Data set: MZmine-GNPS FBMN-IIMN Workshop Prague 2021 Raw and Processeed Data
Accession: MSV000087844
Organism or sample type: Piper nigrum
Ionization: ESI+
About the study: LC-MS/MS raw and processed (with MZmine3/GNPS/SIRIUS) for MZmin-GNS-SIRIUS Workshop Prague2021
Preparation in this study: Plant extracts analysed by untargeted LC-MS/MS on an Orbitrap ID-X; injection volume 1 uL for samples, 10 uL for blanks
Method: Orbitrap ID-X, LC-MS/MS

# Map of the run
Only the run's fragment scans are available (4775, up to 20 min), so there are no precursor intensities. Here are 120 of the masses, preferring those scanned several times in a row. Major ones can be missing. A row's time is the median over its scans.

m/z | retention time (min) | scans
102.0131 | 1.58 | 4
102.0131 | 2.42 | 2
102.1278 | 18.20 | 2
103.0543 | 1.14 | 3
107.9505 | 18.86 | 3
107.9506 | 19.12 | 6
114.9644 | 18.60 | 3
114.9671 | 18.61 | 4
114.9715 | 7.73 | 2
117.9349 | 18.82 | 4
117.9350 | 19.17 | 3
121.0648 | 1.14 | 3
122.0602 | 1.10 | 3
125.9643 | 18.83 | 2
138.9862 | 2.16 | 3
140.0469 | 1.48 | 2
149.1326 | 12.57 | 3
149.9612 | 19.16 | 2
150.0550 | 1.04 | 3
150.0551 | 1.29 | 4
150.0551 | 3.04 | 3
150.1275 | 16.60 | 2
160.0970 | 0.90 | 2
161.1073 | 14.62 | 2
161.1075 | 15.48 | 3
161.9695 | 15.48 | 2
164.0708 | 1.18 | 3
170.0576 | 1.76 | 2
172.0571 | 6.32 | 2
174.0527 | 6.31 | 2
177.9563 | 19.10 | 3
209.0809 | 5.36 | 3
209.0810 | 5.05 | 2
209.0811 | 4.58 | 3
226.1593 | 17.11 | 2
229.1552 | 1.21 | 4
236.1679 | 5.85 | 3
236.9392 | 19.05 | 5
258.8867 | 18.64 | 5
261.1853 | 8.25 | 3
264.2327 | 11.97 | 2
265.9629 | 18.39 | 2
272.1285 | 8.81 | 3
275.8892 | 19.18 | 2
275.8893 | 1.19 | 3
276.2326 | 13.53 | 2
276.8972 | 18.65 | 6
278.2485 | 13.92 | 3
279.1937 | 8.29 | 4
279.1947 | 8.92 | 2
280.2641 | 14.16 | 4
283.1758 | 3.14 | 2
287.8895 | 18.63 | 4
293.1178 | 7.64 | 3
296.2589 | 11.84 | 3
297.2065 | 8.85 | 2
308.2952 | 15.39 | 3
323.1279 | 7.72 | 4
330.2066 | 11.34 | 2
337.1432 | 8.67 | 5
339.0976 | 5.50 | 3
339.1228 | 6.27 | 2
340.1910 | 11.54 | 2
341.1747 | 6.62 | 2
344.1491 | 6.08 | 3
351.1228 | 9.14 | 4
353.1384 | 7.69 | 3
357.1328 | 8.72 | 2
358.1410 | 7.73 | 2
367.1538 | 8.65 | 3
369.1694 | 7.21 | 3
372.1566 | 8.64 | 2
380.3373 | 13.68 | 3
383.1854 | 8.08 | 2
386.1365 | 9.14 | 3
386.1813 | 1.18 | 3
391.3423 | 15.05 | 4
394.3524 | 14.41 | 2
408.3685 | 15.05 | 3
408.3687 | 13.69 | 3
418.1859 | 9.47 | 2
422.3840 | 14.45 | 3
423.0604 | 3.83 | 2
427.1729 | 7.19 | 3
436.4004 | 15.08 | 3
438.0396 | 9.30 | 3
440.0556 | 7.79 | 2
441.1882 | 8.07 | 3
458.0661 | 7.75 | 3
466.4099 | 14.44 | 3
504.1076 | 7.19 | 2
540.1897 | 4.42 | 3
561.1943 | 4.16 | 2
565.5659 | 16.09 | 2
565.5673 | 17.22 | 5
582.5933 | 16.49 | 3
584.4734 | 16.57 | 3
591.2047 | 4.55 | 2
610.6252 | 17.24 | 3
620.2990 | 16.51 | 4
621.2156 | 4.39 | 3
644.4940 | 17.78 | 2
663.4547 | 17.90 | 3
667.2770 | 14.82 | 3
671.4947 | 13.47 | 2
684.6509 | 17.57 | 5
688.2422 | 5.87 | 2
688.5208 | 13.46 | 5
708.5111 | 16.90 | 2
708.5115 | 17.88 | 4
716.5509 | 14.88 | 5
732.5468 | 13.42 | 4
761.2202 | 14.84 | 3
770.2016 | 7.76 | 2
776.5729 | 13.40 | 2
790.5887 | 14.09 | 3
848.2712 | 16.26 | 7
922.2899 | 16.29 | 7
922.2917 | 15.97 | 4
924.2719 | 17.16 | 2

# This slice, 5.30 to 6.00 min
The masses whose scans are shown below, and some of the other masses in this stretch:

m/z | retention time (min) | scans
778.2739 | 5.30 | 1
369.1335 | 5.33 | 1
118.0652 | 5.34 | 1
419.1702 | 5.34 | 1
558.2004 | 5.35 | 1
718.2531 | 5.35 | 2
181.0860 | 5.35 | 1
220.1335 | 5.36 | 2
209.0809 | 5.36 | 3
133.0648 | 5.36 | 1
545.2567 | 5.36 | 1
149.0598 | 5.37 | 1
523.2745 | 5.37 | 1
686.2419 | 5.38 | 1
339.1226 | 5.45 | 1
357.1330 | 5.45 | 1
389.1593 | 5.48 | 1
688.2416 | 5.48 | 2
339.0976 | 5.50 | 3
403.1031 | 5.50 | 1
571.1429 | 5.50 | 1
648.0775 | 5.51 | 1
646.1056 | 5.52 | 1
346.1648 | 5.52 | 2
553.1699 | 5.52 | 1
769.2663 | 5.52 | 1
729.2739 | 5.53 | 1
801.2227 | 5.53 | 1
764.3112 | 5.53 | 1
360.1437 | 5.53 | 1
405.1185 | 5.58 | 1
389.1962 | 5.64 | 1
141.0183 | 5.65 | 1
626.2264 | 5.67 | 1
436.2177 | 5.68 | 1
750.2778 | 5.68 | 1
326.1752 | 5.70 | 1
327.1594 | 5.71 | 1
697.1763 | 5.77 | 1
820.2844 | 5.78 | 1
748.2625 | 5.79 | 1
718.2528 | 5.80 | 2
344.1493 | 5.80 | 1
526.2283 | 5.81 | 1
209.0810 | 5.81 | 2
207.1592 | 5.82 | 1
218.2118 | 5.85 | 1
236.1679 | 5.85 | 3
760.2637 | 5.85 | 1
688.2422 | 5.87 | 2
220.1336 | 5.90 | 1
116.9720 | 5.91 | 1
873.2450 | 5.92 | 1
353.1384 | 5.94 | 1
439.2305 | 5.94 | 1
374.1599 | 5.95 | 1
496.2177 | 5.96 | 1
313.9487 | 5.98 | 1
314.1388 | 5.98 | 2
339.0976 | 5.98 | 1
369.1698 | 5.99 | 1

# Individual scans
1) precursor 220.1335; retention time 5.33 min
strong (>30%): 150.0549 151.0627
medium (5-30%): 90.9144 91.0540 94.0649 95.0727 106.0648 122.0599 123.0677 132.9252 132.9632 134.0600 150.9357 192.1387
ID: Likely formula C13H17NO2 ([M+H]+, ion C13H18NO2+). (p = 0.71).
Assigned peaks:
  91.0540: C7H7+ (loss of C6H11NO2)
  94.0649: C6H8N+ (loss of C7H10O2)
  106.0648: C7H8N+ (loss of C6H10O2)
  122.0599: C7H8NO+ (loss of C6H10O)
  123.0677: C7H9NO+•
  134.0600: C8H8NO+ (loss of C5H10O)
  150.0549: C8H8NO2+ (loss of C5H10)
  151.0627: C8H9NO2+•

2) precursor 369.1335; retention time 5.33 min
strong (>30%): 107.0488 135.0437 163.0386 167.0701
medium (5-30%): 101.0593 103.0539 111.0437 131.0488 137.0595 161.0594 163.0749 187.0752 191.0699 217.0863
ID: Best ion formula, uncertain: C21H21O6+. (p = 0.89).
Assigned peaks:
  101.0593: C5H9O2+
  103.0539: C8H7+
  107.0488: C7H7O+
  111.0437: C6H7O2+
  131.0488: C9H7O+
  135.0437: C8H7O2+
  137.0595: C8H9O2+
  161.0594: C10H9O2+
  163.0386: C9H7O3+
  163.0749: C10H11O2+
  167.0701: C9H11O3+
  187.0752: C12H11O2+ (loss of C9H10O4)
  191.0699: C11H11O3+ (loss of C10H10O3)

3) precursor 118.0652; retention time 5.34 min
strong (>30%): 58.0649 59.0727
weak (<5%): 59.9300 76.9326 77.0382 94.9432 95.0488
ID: Composition C8H8N+; not identified further.

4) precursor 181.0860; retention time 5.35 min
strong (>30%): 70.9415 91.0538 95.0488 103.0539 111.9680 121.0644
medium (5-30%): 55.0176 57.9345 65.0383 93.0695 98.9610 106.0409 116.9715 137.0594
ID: Composition C10H13O3+; not identified further. (p = 1.00).
Assigned peaks:
  55.0176: C3H3O+ (loss of C7H10O2)
  65.0383: C5H5+ (loss of C5H8O3)
  91.0538: C7H7+ (loss of C3H6O3)
  93.0695: C7H9+ (loss of C3H4O3)
  95.0488: C6H7O+ (loss of C4H6O2)
  103.0539: C8H7+ (loss of C2H6O3)
  106.0409: C7H6O+•
  121.0644: C8H9O+ (loss of C2H4O2)
  137.0594: C8H9O2+ (loss of C2H4O)

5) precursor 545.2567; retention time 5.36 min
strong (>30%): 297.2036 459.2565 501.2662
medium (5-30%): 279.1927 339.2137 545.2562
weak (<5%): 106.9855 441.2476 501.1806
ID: Likely formula C24H42O12 ([M+Na]+, ion C24H42NaO12+). This ion alone may not settle the call. (p = 0.72).
Assigned peaks:
  279.1927: C15H28NaO3+
  297.2036: C15H30NaO4+
  339.2137: C17H32NaO5+
  441.2476: C23H37O8+
  501.2662: C23H42NaO10+ (loss of CO2)
  545.2562: precursor

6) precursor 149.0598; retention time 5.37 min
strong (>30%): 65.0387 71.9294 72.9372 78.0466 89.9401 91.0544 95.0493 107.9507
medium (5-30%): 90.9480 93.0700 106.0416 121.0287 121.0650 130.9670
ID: Best ion formula, uncertain: C9H9O2+. Some main peaks are unassigned, so the spectrum may be mixed.

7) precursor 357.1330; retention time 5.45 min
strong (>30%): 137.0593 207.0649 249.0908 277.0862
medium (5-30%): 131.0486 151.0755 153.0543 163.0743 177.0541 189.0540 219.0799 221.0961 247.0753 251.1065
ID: Likely formula C20H20O6 ([M+H]+, ion C20H21O6+). (p = 0.82).
Ranked candidates:
  Nortrachelogenin, COc1cc(CC2COC(=O)C2(O)Cc2ccc(O)c(OC)c2)ccc1O as [M+H-H2O]+, p=18%
  Balanophonin, COc1cc(C2Oc3c(OC)cc(C=CC=O)cc3C2CO)ccc1O as [M+H]+, p=11%
  Acutissimalignan b, COc1cc(C=C2C(=O)OCC2Cc2ccc(O)c(OC)c2)ccc1O as [M+H]+, p=7%
  COC1=CC(=CC2COC(=O)C2Cc2ccc(O)c(OC)c2)C=CC1=O as [M+H]+, p=7%
  something else, p=57%
Assigned peaks:
  131.0486: C9H7O+
  137.0593: C8H9O2+
  151.0755: C9H11O2+
  153.0543: C8H9O3+
  163.0743: C10H11O2+ (loss of C10H10O4)
  177.0541: C10H9O3+ (loss of C10H12O3)
  189.0540: C11H9O3+ (loss of C9H12O3)
  207.0649: C11H11O4+ (loss of C9H10O2)
  219.0799: C16H11O+ (loss of C4H10O5)
  221.0961: C16H13O+ (loss of C4H8O5)
  247.0753: C17H11O2+
  249.0908: C17H13O2+ (loss of C3H8O4)
  251.1065: C17H15O2+ (loss of C3H6O4)
  277.0862: C18H13O3+

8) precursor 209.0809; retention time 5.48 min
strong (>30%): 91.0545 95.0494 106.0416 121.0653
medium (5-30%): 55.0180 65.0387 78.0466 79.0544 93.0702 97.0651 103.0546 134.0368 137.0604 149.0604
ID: Likely formula C11H12O4 ([M+H]+, ion C11H13O4+). (p = 0.72).
Ranked candidates for C11H12O4 [M+H]+:
  Sinapaldehyde, COc1cc(C=CC=O)cc(OC)c1O, p=17%
  something else, p=83%
Assigned peaks:
  55.0180: C3H3O+ (loss of C8H10O3)
  65.0387: C5H5+ (loss of C6H8O4)
  78.0466: C6H6+•
  79.0544: C6H7+ (loss of C5H6O4)
  91.0545: C7H7+ (loss of C4H6O4)
  93.0702: C7H9+ (loss of C4H4O4)
  95.0494: C6H7O+ (loss of C5H6O3)
  97.0651: C6H9O+ (loss of C5H4O3)
  103.0546: C8H7+ (loss of C3H6O4)
  106.0416: C7H6O+•
  121.0653: C8H9O+ (loss of C3H4O3)
  134.0368: C8H6O2+•

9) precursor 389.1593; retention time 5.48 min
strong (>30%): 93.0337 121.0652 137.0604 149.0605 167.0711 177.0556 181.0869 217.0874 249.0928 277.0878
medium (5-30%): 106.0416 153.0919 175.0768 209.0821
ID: Best ion formula, uncertain: C21H25O7+. The call may need more than this one scan.

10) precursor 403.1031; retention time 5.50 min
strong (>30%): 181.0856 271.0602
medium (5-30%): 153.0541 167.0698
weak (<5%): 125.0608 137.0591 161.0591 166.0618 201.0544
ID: Likely formula C20H18O9 ([M+H]+, ion C20H19O9+). (p = 0.95).
Ranked candidates:
  Frangulin B, Cc1cc(O)c2c(c1)C(=O)c1cc(OC3OCC(O)(CO)C3O)cc(O)c1C2=O as [M+H]+, p=43%
  Taccalin, Oc1ccc(-c2[o+]c3cc(O)cc(O)c3cc2OC2OCC(O)C(O)C2O)cc1 as [M]+, p=4%
  OCC1OC(Oc2cc3c(O)cc(O)cc3[o+]c2-c2ccc(O)cc2)C(O)C1O as [M]+, p=4%
  something else, p=49%
Assigned peaks:
  137.0591: C8H9O2+
  153.0541: C8H9O3+
  167.0698: C9H11O3+
  181.0856: C10H13O3+
  201.0544: C12H9O3+
  271.0602: C15H11O5+ (loss of C5H8O4)

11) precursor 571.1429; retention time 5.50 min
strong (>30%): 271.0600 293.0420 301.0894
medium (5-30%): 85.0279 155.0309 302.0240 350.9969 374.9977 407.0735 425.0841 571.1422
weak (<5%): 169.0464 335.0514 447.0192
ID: Likely formula C26H28O13 ([M+Na]+, ion C26H28NaO13+). (p = 0.99). Likely class: Flavonoids.
Assigned peaks:
  85.0279: C4H5O2+
  155.0309: C5H8NaO4+
  169.0464: C6H10NaO4+
  271.0600: C15H11O5+
  293.0420: C15H10NaO5+
  301.0894: C11H18NaO8+
  302.0240: C9H11NaO10+•
  407.0735: C20H16NaO8+ (loss of C6H12O5)
  425.0841: C20H18NaO9+ (loss of C6H10O4)
  571.1422: precursor

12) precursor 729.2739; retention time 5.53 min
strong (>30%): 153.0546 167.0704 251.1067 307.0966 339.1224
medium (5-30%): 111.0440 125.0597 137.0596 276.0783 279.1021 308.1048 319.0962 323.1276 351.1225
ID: Composition C37H45O15+; not identified further. (p = 0.92).
Assigned peaks:
  111.0440: C6H7O2+
  125.0597: C7H9O2+
  137.0596: C8H9O2+
  153.0546: C8H9O3+
  167.0704: C9H11O3+
  251.1067: C17H15O2+
  276.0783: C18H12O3+•
  307.0966: C19H15O4+
  319.0962: C20H15O4+
  323.1276: C20H19O4+
  339.1224: C20H19O5+
  351.1225: C21H19O5+

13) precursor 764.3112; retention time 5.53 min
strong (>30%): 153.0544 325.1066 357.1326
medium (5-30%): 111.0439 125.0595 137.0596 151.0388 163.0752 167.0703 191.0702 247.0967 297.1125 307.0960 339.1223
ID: Likely formula C37H46O16 ([M+NH4]+, ion C37H50NO16+). (p = 0.93).
Assigned peaks:
  111.0439: C6H7O2+
  125.0595: C7H9O2+
  137.0596: C8H9O2+
  151.0388: C8H7O3+
  153.0544: C8H9O3+
  163.0752: C10H11O2+
  167.0703: C9H11O3+
  191.0702: C11H11O3+
  247.0967: C14H15O4+
  307.0960: C19H15O4+
  325.1066: C19H17O5+
  339.1223: C20H19O5+
  357.1326: C20H21O6+

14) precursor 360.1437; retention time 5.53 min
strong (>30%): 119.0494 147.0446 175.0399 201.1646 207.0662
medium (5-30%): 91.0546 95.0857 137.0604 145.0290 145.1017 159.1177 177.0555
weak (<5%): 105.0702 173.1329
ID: By mass alone: 95.0857 C7H11+, 91.0546 C7H7+. Formula: undetermined. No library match.

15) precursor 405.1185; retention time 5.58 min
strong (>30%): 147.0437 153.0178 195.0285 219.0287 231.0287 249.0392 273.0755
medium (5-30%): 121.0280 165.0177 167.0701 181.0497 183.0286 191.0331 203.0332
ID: Likely formula C20H20O9 ([M+H]+, ion C20H21O9+). (p = 0.97). Likely class: Flavonoids.
Assigned peaks:
  121.0280: C7H5O2+
  147.0437: C9H7O2+
  153.0178: C7H5O4+
  165.0177: C8H5O4+
  167.0701: C9H11O3+
  181.0497: C9H9O4+
  183.0286: C8H7O5+
  191.0331: C10H7O4+
  195.0285: C9H7O5+
  203.0332: C11H7O4+
  219.0287: C11H7O5+ (loss of C9H14O4)
  231.0287: C12H7O5+ (loss of C8H14O4)
  249.0392: C12H9O6+ (loss of C8H12O3)
  273.0755: C15H13O5+ (loss of C5H8O4)

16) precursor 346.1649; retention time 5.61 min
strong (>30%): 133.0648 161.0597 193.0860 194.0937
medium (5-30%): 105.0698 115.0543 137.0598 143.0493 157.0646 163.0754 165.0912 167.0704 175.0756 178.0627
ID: Composition C19H24NO5+; not identified further. (p = 0.98).
Assigned peaks:
  105.0698: C8H9+
  115.0543: C9H7+
  133.0648: C9H9O+
  137.0598: C8H9O2+
  143.0493: C10H7O+
  157.0646: C11H9O+ (loss of C8H15NO4)
  161.0597: C10H9O2+ (loss of C9H15NO3)
  163.0754: C10H11O2+ (loss of C9H13NO3)
  165.0912: C10H13O2+ (loss of C9H11NO3)
  167.0704: C9H11O3+ (loss of C10H13NO2)
  175.0756: C11H11O2+ (loss of C8H13NO3)
  178.0627: C10H10O3+•
  193.0860: C11H13O3+ (loss of C8H11NO2)
  194.0937: C11H14O3+•

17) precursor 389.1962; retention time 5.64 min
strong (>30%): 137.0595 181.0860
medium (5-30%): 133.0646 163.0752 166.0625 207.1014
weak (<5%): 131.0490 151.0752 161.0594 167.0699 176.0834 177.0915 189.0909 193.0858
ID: Composition C22H29O6+; not identified further. (p = 1.00).
Assigned peaks:
  133.0646: C9H9O+
  137.0595: C8H9O2+
  151.0752: C9H11O2+
  163.0752: C10H11O2+
  166.0625: C9H10O3+•
  181.0860: C10H13O3+
  189.0909: C12H13O2+
  207.1014: C12H15O3+ (loss of C10H14O3)

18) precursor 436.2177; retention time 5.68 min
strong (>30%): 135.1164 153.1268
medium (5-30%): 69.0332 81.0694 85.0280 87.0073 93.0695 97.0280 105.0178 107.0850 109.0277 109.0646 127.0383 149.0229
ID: Likely formula C19H30O10 ([M+NH4]+, ion C19H34NO10+). (p = 0.95).
Assigned peaks:
  69.0332: C4H5O+
  81.0694: C6H9+
  85.0280: C4H5O2+
  87.0073: C3H3O3+
  93.0695: C7H9+
  97.0280: C5H5O2+
  105.0178: C3H5O4+
  107.0850: C8H11+
  109.0277: C6H5O2+
  109.0646: C7H9O+
  127.0383: C6H7O3+
  135.1164: C10H15+
  149.0229: C8H5O3+
  153.1268: C10H17O+

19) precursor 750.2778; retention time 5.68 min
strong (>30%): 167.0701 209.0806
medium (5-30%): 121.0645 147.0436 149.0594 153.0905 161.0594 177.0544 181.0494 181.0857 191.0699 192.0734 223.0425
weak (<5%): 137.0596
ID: By mass alone: 167.0701 C9H11O3+, 121.0645 C8H9O+. Formula: undetermined. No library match.

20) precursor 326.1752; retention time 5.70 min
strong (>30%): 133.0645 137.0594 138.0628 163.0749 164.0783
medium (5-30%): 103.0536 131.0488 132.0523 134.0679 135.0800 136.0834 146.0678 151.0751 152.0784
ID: Composition C20H24NO3+; not identified further. A better scan would help confirm this. (p = 0.97).
Assigned peaks:
  103.0536: C8H7+
  131.0488: C9H7O+ (loss of C11H17NO2)
  133.0645: C9H9O+ (loss of C11H15NO2)
  135.0800: C9H11O+ (loss of C11H13NO2)
  137.0594: C8H9O2+ (loss of C12H15NO)
  151.0751: C9H11O2+ (loss of C11H13NO)
  163.0749: C10H11O2+ (loss of C10H13NO)

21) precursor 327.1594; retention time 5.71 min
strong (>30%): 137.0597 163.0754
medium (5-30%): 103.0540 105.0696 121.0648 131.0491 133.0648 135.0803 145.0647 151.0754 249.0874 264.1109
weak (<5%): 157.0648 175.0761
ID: Composition C20H23O4+; not identified further. (p = 1.00).
Assigned peaks:
  103.0540: C8H7+
  105.0696: C8H9+
  121.0648: C8H9O+
  131.0491: C9H7O+ (loss of C11H16O3)
  133.0648: C9H9O+ (loss of C11H14O3)
  135.0803: C9H11O+ (loss of C11H12O3)
  137.0597: C8H9O2+ (loss of C12H14O2)
  145.0647: C10H9O+ (loss of C10H14O3)
  151.0754: C9H11O2+ (loss of C11H12O2)
  163.0754: C10H11O2+ (loss of C10H12O2)

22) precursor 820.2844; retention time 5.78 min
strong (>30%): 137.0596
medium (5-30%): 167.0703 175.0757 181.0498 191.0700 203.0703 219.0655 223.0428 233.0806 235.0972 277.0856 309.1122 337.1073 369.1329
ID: By mass alone: 167.0703 C9H11O3+, 137.0596 C8H9O2+. Formula: undetermined. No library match.

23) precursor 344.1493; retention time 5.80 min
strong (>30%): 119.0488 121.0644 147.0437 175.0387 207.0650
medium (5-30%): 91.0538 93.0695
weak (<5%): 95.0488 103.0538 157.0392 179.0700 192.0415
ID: Level 2: N-trans-Sinapoyltyramine | C19H21NO5 | [M+H]+ | COc1cc(C=CC(=O)NCCc2ccc(O)cc2)cc(OC)c1O.
Assigned peaks:
  91.0538: C7H7+ benzyl/tropylium
  93.0695: C7H9+
  103.0538: C8H7+
  119.0488: C8H7O+
  121.0644: C8H9O+ (piece *CCc1ccc(O)cc1)
  147.0437: C9H7O2+ coumaroyl acylium
  175.0387: C10H7O3+ (loss of C9H15NO2)
  179.0700: C10H11O3+ (piece *C=Cc1cc(OC)c(O)c(OC)c1)
  207.0650: C11H11O4+ (piece *C(=O)C=Cc1cc(OC)c(O)c(OC)c1)

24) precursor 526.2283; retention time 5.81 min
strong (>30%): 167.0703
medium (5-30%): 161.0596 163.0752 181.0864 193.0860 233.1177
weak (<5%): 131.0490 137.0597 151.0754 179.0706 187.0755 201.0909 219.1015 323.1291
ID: Likely formula C25H32O11 ([M+NH4]+, ion C25H36NO11+). (p = 0.99). Likely class: Dibenzylbutane lignans.
Assigned peaks:
  131.0490: C9H7O+
  161.0596: C10H9O2+
  163.0752: C10H11O2+
  167.0703: C9H11O3+
  193.0860: C11H13O3+

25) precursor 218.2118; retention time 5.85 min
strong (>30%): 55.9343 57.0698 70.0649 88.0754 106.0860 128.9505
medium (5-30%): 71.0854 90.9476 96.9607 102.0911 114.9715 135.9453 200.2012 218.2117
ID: Composition C12H28NO2+; not identified further. (p = 1.00).
Ranked candidates:
  2-[2-hydroxyethyl(octyl)amino]ethanol, CCCCCCCCN(CCO)CCO as [M+H]+, p=34%
  Dodecanoic acid, CCCCCCCCCCCC(=O)O as [M+NH4]+, p=25%
  something else, p=41%
Assigned peaks:
  57.0698: C4H9+ (loss of C8H19NO2)
  70.0649: C4H8N+
  71.0854: C5H11+ (loss of C7H17NO2)
  88.0754: C4H10NO+ (loss of C8H18O)
  102.0911: C5H12NO+ (loss of C7H16O)
  106.0860: C4H12NO2+ (loss of C8H16)
  200.2012: C12H26NO+ (loss of H2O)
  218.2117: precursor

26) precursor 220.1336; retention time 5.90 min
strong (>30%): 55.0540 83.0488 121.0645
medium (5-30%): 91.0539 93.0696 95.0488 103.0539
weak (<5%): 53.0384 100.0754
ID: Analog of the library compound (CCCC=CC(=O)NCCc1ccc(O)cc1); mass difference -14.0157, -CH2. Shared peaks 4, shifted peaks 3. Likely C13H17NO2, observed as [M+H]+. The formula is firmer than the structure.
Assigned peaks:
  55.0540: C4H7+ (loss of C9H11NO2)
  83.0488: C5H7O+ (loss of C8H11NO)
  91.0539: C7H7+ (loss of C6H11NO2)
  93.0696: C7H9+ (loss of C6H9NO2)
  100.0754: C5H10NO+ (loss of C8H8O)
  103.0539: C8H7+ (loss of C5H11NO2)
  121.0645: C8H9O+ (loss of C5H9NO)

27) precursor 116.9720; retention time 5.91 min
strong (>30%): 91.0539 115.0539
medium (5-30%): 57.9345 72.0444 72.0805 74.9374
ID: Formula: undetermined. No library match.

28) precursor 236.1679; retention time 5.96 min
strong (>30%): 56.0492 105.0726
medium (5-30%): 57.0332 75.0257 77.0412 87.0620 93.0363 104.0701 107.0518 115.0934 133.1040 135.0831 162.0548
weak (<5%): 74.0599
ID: Formula candidates: C11H26NO2S+, score 0.69. If right, neutral C11H25NO2S, [M+H]+. Under C11H26NO2S+: fragments: 135.0831 C6H15OS+, 133.1040 C7H17S+, 107.0518 C4H11OS+, 105.0726 C5H13S+, 104.0701 C4H10NO2+, 93.0363 C3H9OS+, 77.0412 C3H9S+, 75.0257 C3H7S+, 74.0599 C3H8NO+, 57.0332 C3H5O+, 56.0492 C3H6N+. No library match.

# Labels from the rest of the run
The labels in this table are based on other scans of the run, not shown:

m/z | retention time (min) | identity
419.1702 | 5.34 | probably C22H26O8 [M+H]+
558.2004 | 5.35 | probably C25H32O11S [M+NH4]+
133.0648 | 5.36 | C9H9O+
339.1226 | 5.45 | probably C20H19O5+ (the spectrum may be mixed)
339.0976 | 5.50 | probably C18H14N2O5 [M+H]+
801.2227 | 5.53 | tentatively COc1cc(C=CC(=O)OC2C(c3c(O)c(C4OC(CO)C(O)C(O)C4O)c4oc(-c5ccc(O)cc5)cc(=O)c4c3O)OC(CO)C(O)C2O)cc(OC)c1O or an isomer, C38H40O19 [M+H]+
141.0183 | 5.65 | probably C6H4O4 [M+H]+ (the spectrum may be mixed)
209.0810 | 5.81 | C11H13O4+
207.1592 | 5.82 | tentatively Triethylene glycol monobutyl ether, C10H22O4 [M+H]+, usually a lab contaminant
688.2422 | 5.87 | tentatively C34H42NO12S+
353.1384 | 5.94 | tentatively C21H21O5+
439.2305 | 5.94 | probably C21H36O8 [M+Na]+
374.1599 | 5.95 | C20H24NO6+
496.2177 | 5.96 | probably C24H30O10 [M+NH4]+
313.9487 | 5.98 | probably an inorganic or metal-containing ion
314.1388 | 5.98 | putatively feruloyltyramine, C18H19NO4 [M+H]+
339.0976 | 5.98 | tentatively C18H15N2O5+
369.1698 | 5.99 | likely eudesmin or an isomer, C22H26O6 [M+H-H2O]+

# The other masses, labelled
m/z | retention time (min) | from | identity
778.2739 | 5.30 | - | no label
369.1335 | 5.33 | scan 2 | tentatively C21H21O6+
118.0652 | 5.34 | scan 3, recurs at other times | probably C8H8N+ (perhaps background, or a peak's tail)
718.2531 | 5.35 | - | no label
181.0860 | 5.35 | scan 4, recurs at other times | C10H13O3+ (perhaps background, or a peak's tail)
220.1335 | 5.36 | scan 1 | probably C13H17NO2 [M+H]+
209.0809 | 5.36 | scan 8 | probably C11H12O4 [M+H]+
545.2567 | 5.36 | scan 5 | probably C24H42O12 [M+Na]+
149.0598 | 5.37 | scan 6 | tentatively C9H9O2+ (the spectrum may be mixed)
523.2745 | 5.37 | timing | probably [M+H]+ of the molecule that gives 545.2567 (C24H42O12)
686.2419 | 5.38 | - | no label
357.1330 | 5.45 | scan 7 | probably C20H20O6 [M+H]+
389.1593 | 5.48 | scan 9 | tentatively C21H25O7+
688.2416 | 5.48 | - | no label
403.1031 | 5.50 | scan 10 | probably C20H18O9 [M+H]+
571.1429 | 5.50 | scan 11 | probably C26H28O13 [M+Na]+
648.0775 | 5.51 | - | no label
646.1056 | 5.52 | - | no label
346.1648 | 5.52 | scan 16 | C19H24NO5+
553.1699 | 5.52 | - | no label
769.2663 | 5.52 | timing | probably [M+Na]+ of the molecule that gives 764.3112 (C37H46O16)
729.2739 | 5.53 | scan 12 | C37H45O15+
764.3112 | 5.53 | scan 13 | probably C37H46O16 [M+NH4]+
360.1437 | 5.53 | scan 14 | no label
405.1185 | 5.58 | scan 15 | probably C20H20O9 [M+H]+
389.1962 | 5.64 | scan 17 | C22H29O6+
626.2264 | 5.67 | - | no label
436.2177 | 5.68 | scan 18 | probably C19H30O10 [M+NH4]+
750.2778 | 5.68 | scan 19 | no label
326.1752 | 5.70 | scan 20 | probably C20H24NO3+
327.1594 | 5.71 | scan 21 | C20H23O4+
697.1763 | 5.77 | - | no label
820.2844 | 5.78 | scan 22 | no label
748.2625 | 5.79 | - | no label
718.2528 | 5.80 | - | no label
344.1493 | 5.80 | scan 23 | putatively N-trans-Sinapoyltyramine, C19H21NO5 [M+H]+
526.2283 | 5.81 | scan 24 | probably C25H32O11 [M+NH4]+
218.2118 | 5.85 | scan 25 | C12H28NO2+
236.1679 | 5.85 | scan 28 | no label
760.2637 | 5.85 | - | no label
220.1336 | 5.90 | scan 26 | probably C13H17NO2 [M+H]+
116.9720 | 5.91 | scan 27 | no label
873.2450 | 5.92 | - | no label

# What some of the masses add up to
- At 5.36 min, 2 masses probably come from one molecule, C24H42O12: 545.2567 [M+Na]+ and 523.2745 [M+H]+.
- At 5.53 min, 2 masses probably come from one molecule, C37H46O16: 764.3112 [M+NH4]+ and 769.2663 [M+Na]+.